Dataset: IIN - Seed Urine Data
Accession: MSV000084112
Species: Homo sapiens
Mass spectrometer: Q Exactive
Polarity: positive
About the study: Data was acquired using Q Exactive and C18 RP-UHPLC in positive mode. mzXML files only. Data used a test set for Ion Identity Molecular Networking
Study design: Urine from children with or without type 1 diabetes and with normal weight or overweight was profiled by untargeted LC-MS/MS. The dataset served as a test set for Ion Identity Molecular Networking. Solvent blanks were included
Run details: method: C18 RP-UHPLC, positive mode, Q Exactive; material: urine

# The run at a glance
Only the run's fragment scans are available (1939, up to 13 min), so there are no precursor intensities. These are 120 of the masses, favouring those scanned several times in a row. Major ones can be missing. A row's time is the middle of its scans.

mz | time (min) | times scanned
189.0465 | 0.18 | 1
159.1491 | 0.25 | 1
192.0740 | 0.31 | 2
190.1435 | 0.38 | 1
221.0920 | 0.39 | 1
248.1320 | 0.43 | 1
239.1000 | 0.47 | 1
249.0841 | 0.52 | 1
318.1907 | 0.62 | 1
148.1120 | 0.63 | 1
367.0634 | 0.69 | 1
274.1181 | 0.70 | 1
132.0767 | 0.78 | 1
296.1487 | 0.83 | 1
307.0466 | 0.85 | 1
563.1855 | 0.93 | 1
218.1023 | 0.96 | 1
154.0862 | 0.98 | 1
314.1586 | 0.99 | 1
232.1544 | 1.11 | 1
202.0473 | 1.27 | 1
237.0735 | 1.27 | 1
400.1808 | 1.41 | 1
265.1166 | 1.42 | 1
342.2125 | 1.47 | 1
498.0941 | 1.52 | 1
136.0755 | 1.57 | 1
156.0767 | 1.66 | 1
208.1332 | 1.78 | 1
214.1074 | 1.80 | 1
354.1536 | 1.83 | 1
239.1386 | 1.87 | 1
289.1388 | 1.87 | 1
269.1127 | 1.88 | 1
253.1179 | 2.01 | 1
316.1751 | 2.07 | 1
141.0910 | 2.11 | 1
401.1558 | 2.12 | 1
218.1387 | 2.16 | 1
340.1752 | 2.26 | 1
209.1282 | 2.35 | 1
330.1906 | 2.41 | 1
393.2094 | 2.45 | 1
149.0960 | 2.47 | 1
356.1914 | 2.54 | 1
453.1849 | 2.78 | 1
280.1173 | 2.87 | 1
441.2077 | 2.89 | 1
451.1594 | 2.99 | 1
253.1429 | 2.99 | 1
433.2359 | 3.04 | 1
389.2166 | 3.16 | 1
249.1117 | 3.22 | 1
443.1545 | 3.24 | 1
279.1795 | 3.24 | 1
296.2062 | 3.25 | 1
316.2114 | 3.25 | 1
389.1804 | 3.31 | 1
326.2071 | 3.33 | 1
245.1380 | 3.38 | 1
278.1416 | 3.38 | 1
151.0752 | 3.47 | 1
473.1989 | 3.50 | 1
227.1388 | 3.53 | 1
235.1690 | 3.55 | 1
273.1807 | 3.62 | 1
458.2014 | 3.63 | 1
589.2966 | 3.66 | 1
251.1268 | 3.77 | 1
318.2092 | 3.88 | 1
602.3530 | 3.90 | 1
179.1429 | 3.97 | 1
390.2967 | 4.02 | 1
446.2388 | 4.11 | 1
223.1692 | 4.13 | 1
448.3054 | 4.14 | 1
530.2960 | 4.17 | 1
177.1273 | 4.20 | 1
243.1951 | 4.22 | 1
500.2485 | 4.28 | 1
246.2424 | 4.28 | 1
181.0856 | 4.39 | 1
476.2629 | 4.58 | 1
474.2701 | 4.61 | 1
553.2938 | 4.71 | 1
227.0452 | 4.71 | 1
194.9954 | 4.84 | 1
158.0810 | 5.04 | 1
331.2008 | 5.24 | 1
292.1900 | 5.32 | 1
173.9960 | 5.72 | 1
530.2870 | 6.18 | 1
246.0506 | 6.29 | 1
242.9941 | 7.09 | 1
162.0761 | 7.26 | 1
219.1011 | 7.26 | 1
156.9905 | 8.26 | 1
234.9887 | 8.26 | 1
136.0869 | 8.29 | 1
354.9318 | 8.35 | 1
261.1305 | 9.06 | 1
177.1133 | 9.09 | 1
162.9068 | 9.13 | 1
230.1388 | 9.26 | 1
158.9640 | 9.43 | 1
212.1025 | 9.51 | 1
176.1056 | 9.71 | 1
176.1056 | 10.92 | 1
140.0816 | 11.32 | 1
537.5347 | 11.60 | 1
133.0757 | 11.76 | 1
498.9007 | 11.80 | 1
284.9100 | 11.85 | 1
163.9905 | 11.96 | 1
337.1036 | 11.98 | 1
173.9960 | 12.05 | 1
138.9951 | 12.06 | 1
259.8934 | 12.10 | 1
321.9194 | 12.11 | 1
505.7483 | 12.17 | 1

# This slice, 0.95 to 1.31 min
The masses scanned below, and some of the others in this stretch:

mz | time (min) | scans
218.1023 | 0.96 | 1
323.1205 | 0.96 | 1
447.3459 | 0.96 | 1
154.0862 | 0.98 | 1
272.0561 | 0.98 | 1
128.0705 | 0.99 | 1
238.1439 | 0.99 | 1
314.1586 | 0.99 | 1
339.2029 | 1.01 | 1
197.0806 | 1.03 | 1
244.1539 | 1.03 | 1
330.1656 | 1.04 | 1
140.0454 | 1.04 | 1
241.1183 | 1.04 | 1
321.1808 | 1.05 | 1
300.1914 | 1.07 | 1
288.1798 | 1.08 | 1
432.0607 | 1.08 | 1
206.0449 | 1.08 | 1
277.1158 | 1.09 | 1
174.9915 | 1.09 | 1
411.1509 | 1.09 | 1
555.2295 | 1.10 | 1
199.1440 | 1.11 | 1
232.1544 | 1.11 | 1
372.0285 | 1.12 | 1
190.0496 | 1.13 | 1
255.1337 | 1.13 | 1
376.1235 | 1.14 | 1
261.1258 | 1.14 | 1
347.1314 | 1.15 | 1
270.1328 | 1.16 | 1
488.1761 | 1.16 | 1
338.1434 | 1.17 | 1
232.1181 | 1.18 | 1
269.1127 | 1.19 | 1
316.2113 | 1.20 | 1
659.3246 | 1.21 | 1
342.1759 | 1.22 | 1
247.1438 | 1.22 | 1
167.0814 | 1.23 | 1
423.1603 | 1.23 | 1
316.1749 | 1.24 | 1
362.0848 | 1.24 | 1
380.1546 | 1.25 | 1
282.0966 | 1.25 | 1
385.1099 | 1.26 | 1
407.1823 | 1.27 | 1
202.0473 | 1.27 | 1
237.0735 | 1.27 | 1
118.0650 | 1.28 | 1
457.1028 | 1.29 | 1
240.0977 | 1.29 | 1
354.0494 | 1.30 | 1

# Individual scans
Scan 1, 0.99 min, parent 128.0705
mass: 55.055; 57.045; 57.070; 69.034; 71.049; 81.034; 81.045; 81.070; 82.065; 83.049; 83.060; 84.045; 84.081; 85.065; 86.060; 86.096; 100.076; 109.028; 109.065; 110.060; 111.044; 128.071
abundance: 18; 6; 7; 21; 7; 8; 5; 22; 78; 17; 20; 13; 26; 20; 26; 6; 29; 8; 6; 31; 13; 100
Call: Fragment formulas: 110.060 C6H8NO+, 100.076 C5H10NO+, 86.060 C4H8NO+, 82.065 C5H8N+. Composition C6H10NO2+; not identified further. (p = 1.00)

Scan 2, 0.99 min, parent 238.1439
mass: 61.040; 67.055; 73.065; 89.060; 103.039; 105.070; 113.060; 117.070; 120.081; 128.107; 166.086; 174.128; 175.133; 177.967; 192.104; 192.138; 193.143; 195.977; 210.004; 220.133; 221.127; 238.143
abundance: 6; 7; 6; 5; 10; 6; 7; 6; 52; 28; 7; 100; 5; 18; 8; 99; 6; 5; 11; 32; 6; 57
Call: Peaks explained: 192.138 C12H18NO+, 174.128 C12H16N+. C13H20NO3+; most likely C13H19NO3 as [M+H]+. No structure assigned. (p = 0.97).
Candidates for C13H19NO3 [M+H]+, with the chance of each: CC(O)C(C)NC(Cc1ccccc1)C(=O)O (in silico) 10%; something else 90%

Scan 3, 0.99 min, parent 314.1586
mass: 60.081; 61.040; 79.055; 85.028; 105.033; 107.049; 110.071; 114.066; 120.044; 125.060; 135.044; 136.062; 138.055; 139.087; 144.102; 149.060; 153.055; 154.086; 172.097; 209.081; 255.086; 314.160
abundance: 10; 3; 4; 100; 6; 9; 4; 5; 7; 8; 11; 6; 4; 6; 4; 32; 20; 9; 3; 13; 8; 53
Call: Fragment formulas: 209.081 C11H13O4+, 153.055 C8H9O3+, 149.060 C9H9O2+, 135.044 C8H7O2+, 85.028 C4H5O2+, 60.081 C3H10N+. Composition C15H24NO6+; not identified further. (p = 1.00)

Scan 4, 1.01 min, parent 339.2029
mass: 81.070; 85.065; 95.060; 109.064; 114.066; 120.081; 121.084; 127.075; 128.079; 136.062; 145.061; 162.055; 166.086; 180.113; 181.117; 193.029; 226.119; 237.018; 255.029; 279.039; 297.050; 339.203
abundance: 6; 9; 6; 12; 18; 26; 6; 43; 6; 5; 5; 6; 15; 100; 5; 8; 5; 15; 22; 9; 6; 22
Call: Ranked ion formulas (unconfirmed): C16H27N4O4+ 0.70. The first would be C16H26N4O4 as [M+H]+. If C16H27N4O4+: fragment formulas: 180.113 C9H14N3O+, 127.075 C7H11O2+, 120.081 C8H10N+.

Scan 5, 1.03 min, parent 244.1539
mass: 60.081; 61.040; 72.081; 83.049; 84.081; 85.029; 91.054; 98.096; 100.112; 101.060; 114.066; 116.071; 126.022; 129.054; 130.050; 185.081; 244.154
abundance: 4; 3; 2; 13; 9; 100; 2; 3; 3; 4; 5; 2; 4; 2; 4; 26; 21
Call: Assigned ions: 185.081 C9H13O4+, 85.029 C4H5O2+, 83.049 C5H7O+. Composition C12H22NO4+; not identified further. (p = 1.00) Likely class: Fatty Acyls.

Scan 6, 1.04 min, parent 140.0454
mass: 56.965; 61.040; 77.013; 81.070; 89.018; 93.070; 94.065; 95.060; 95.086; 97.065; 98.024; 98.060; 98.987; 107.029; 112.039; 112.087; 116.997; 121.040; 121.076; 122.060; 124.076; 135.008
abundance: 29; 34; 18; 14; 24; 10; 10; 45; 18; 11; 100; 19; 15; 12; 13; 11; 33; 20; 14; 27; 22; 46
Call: Best ion formula, uncertain: C5H6N3O2+. Another ion of the same compound would help confirm this. Much of the strong signal is not assigned to this ion.

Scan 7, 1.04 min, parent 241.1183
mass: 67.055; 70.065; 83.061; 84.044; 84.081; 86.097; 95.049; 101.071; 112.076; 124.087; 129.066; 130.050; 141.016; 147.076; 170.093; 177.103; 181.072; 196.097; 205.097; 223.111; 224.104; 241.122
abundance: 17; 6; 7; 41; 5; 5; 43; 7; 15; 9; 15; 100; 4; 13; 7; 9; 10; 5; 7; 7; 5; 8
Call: Fragment formulas: 130.050 C5H8NO3+, 95.049 C6H7O+, 84.044 C4H6NO+, 67.055 C5H7+. C11H16N2O4, [M+H]+: CC=CC=CC(=O)NC(CCC(N)=O)C(=O)O or an isomer (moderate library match).

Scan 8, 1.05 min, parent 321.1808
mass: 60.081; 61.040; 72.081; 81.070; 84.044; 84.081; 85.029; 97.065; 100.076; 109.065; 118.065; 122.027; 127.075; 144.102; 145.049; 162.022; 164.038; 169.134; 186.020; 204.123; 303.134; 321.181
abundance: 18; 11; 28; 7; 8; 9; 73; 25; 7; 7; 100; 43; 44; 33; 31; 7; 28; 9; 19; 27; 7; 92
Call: Ranked ion formulas (unconfirmed): C17H25N2O4+ 0.28. Fragments with one fitting formula: 144.102 C7H14NO2+, 127.075 C7H11O2+, 118.065 C8H8N+, 85.029 C4H5O2+, 72.081 C4H10N+. Commonly read as 85.029 (the acylcarnitine marker), though other structures fit.

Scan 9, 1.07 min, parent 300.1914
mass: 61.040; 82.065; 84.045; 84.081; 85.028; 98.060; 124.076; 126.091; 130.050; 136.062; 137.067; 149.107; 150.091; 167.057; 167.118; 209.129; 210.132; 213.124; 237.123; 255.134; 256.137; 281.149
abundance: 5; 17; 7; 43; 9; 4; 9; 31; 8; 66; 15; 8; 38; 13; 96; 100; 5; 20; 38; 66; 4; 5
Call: Best ion formula, uncertain: C14H26N3O4+. Another ion of the same compound would help confirm this. (p = 0.85)

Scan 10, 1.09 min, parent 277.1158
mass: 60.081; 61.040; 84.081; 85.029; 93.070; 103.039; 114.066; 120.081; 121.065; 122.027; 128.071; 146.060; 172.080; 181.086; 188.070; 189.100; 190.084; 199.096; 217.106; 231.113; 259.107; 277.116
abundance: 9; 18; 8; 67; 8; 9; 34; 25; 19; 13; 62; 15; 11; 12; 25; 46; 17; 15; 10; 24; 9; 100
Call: Composition C12H18N2NaO4+; not identified further. (p = 0.95) Likely class: Carboxylic acids and derivatives. Another ion of the same compound would help confirm this.

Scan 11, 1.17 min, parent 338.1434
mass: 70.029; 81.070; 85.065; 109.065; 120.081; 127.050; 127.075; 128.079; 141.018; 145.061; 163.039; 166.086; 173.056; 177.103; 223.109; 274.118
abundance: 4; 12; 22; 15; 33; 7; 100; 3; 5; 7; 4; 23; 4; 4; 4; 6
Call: Peaks explained: 166.086 C9H12NO2+, 127.075 C7H11O2+. Composition C13H24NO9+; not identified further. (p = 0.95)

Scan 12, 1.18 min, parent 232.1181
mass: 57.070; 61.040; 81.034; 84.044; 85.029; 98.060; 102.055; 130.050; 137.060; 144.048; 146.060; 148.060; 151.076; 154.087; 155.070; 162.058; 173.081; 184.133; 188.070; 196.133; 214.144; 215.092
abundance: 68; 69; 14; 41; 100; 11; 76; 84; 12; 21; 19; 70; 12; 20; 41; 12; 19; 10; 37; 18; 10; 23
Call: Fragments: 148.060 C5H10NO4+, 130.050 C5H8NO3+, 102.055 C4H8NO2+, 85.029 C4H5O2+. C10H18NO5+; most likely C10H17NO5 as [M+H]+. No structure assigned. (p = 0.98).
Candidates for C10H17NO5 [M+H]+, with the chance of each: CC(C)CC(=O)NC(CCC(=O)O)C(=O)O 11%; something else 89%

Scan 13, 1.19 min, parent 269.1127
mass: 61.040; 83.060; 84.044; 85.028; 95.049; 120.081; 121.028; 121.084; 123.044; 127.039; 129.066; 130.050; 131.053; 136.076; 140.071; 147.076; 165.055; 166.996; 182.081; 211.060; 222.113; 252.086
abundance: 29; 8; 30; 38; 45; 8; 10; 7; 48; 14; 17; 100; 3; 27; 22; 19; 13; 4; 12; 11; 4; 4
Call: Fragment formulas: 130.050 C5H8NO3+, 123.044 C7H7O2+, 95.049 C6H7O+. C12H17N2O5+; most likely C12H16N2O5 as [M+H]+. No structure assigned. (p = 0.98) Likely class: Carboxylic acids and derivatives.

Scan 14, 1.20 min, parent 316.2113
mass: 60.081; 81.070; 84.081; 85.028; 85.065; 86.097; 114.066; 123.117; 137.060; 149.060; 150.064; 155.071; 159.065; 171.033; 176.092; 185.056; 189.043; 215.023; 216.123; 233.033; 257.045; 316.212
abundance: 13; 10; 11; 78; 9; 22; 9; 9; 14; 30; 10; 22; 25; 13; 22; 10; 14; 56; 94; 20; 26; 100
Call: Fragment formulas: 216.123 C10H18NO4+, 149.060 C9H9O2+, 85.028 C4H5O2+. Lipid: CAR 9:1;O (C16H29NO5, [M+H]+).

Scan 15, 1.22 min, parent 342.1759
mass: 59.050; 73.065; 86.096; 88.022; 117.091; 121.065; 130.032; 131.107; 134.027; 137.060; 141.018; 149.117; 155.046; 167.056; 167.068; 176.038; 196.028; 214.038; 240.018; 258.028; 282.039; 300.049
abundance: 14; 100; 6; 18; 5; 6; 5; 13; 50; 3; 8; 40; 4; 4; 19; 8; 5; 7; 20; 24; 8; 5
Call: Fragments: 149.117 C7H17O3+, 73.065 C4H9O+. C13H28NO9+; most likely C13H24O9 as [M+NH4]+. No structure assigned. (p = 0.97)

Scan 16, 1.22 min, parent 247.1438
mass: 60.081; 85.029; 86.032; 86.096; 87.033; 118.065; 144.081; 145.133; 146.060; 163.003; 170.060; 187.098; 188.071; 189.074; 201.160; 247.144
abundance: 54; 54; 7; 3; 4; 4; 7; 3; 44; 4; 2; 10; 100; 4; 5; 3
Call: Assigned product ions: 188.071 C11H10NO2+, 60.081 C3H10N+. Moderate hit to Hypaphorine, C[N+](C)(C)C(Cc1c[nH]c2ccccc12)C(=O)[O-]; C14H18N2O2 as [M+H]+. The formula is firmer than the structure.

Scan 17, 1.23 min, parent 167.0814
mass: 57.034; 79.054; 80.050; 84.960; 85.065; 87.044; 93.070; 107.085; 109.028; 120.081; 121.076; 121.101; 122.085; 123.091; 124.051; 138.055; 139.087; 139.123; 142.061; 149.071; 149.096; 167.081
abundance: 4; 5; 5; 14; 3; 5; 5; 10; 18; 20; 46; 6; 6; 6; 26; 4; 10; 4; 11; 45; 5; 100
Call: Assigned product ions: 149.071 C8H9N2O+, 121.076 C7H9N2+, 109.028 C6H5O2+. C8H11N2O2+; most likely C8H10N2O2 as [M+H]+. No structure assigned. (p = 0.93)

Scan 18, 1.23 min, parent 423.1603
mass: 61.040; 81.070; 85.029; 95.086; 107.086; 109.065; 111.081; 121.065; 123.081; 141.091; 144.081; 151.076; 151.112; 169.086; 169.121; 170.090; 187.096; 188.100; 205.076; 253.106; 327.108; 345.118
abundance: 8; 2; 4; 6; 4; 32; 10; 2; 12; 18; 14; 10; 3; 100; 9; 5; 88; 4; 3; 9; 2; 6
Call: Ranked ion formulas (unconfirmed): C16H27N2O11+ 0.87. If C16H27N2O11+: assigned product ions: 187.096 C9H15O4+, 169.086 C9H13O3+.

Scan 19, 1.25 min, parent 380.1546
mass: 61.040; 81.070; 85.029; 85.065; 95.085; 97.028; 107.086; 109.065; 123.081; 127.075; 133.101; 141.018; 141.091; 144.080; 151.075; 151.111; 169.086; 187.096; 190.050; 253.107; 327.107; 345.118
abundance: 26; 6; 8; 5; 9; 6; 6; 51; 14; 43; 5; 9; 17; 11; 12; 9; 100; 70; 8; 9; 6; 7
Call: Fragment formulas: 187.096 C9H15O4+, 169.086 C9H13O3+, 109.065 C7H9O+. C15H26NO10+; most likely C15H22O10 as [M+NH4]+. No structure assigned. (p = 0.87)

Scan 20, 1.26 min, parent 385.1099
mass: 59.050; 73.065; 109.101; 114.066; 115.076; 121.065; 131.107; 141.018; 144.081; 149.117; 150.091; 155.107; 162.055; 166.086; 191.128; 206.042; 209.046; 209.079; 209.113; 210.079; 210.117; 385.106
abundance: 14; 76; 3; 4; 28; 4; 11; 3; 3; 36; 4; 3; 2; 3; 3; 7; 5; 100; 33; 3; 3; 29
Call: Comes out with scan 19, and the two masses fit one molecule, C15H22O10, as [M+NH4]+ there and [M+Na]+ here. So this ion is probably C15H22NaO10+.

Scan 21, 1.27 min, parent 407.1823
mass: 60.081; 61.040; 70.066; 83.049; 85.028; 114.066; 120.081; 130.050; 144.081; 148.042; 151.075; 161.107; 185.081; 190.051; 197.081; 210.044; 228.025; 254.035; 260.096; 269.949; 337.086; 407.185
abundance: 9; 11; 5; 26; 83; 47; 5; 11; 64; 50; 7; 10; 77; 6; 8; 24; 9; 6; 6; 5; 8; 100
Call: Fragments with one fitting formula: 144.081 C10H10N+, 130.050 C5H8NO3+, 114.066 C4H8N3O+, 85.028 C4H5O2+, 83.049 C5H7O+. Commonly read as 85.028 (the acylcarnitine marker), though other structures fit.

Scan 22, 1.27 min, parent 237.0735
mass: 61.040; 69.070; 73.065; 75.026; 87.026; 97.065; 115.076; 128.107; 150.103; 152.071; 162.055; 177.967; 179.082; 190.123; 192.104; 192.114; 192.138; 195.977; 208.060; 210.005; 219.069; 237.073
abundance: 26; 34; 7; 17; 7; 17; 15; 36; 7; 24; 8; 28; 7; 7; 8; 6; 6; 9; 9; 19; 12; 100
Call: Fragments with one fitting formula: 115.076 C6H11O2+, 97.065 C6H9O+, 73.065 C4H9O+, 69.070 C5H9+.

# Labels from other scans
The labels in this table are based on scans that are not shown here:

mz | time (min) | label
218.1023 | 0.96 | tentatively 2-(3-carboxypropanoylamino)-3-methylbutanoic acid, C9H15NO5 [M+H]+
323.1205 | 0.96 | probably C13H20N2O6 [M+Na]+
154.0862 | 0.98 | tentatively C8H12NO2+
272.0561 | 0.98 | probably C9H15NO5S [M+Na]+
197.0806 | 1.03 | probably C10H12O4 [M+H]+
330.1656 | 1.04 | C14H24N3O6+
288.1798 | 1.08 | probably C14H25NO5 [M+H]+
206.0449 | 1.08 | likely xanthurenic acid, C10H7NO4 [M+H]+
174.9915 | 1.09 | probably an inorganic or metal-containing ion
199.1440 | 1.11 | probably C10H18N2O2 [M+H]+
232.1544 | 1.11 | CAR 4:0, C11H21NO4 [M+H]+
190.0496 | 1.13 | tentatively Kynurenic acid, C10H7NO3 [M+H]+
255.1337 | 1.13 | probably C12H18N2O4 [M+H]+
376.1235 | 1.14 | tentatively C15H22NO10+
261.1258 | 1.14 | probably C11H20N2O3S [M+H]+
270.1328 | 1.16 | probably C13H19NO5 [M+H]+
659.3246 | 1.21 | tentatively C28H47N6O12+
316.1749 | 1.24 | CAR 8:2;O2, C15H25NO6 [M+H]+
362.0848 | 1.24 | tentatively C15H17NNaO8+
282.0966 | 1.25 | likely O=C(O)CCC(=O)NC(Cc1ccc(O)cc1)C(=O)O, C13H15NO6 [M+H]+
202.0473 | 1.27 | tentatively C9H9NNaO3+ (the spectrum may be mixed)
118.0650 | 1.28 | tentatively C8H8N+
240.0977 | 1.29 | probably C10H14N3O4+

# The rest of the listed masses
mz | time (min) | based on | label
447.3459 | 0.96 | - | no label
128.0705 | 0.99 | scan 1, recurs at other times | C6H10NO2+ (perhaps background, or a peak's tail)
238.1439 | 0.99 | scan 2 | probably C13H19NO3 [M+H]+
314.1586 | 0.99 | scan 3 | C15H24NO6+
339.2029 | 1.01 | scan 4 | no label
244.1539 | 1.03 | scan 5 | C12H22NO4+
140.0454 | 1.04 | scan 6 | tentatively C5H6N3O2+ (the spectrum may be mixed)
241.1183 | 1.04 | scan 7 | tentatively CC=CC=CC(=O)NC(CCC(N)=O)C(=O)O or an isomer, C11H16N2O4 [M+H]+
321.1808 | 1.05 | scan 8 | no label
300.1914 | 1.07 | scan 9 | tentatively C14H26N3O4+
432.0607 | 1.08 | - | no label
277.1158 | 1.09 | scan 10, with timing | probably [M+Na]+ of the molecule that gives 255.1337 (C12H18N2O4)
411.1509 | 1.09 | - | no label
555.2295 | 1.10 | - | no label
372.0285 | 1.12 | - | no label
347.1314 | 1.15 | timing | probably [M+Na]+ of the molecule that gives 342.1759 (C13H24O9)
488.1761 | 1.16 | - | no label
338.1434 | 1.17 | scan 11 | C13H24NO9+
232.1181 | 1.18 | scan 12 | probably C10H17NO5 [M+H]+
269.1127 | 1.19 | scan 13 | probably C12H16N2O5 [M+H]+
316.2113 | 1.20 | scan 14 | CAR 9:1;O, C16H29NO5 [M+H]+
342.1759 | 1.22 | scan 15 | probably C13H24O9 [M+NH4]+
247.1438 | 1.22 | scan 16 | tentatively Hypaphorine or an isomer, C14H18N2O2 [M+H]+
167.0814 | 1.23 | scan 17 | probably C8H10N2O2 [M+H]+
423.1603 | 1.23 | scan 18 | no label
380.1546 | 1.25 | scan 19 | probably C15H22O10 [M+NH4]+
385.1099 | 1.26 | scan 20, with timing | probably [M+Na]+ of the molecule that gives 380.1546 (C15H22O10)
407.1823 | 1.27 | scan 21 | no label
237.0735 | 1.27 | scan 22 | no label
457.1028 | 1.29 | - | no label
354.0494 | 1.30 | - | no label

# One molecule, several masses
- At 1.13 min, 2 masses probably come from one molecule, C12H18N2O4: 255.1337 [M+H]+ and 277.1158 [M+Na]+.
- At 1.22 min, 2 masses probably come from one molecule, C13H24O9: 342.1759 [M+NH4]+ and 347.1314 [M+Na]+.
- At 1.25 min, 2 masses probably come from one molecule, C15H22O10: 380.1546 [M+NH4]+ and 385.1099 [M+Na]+.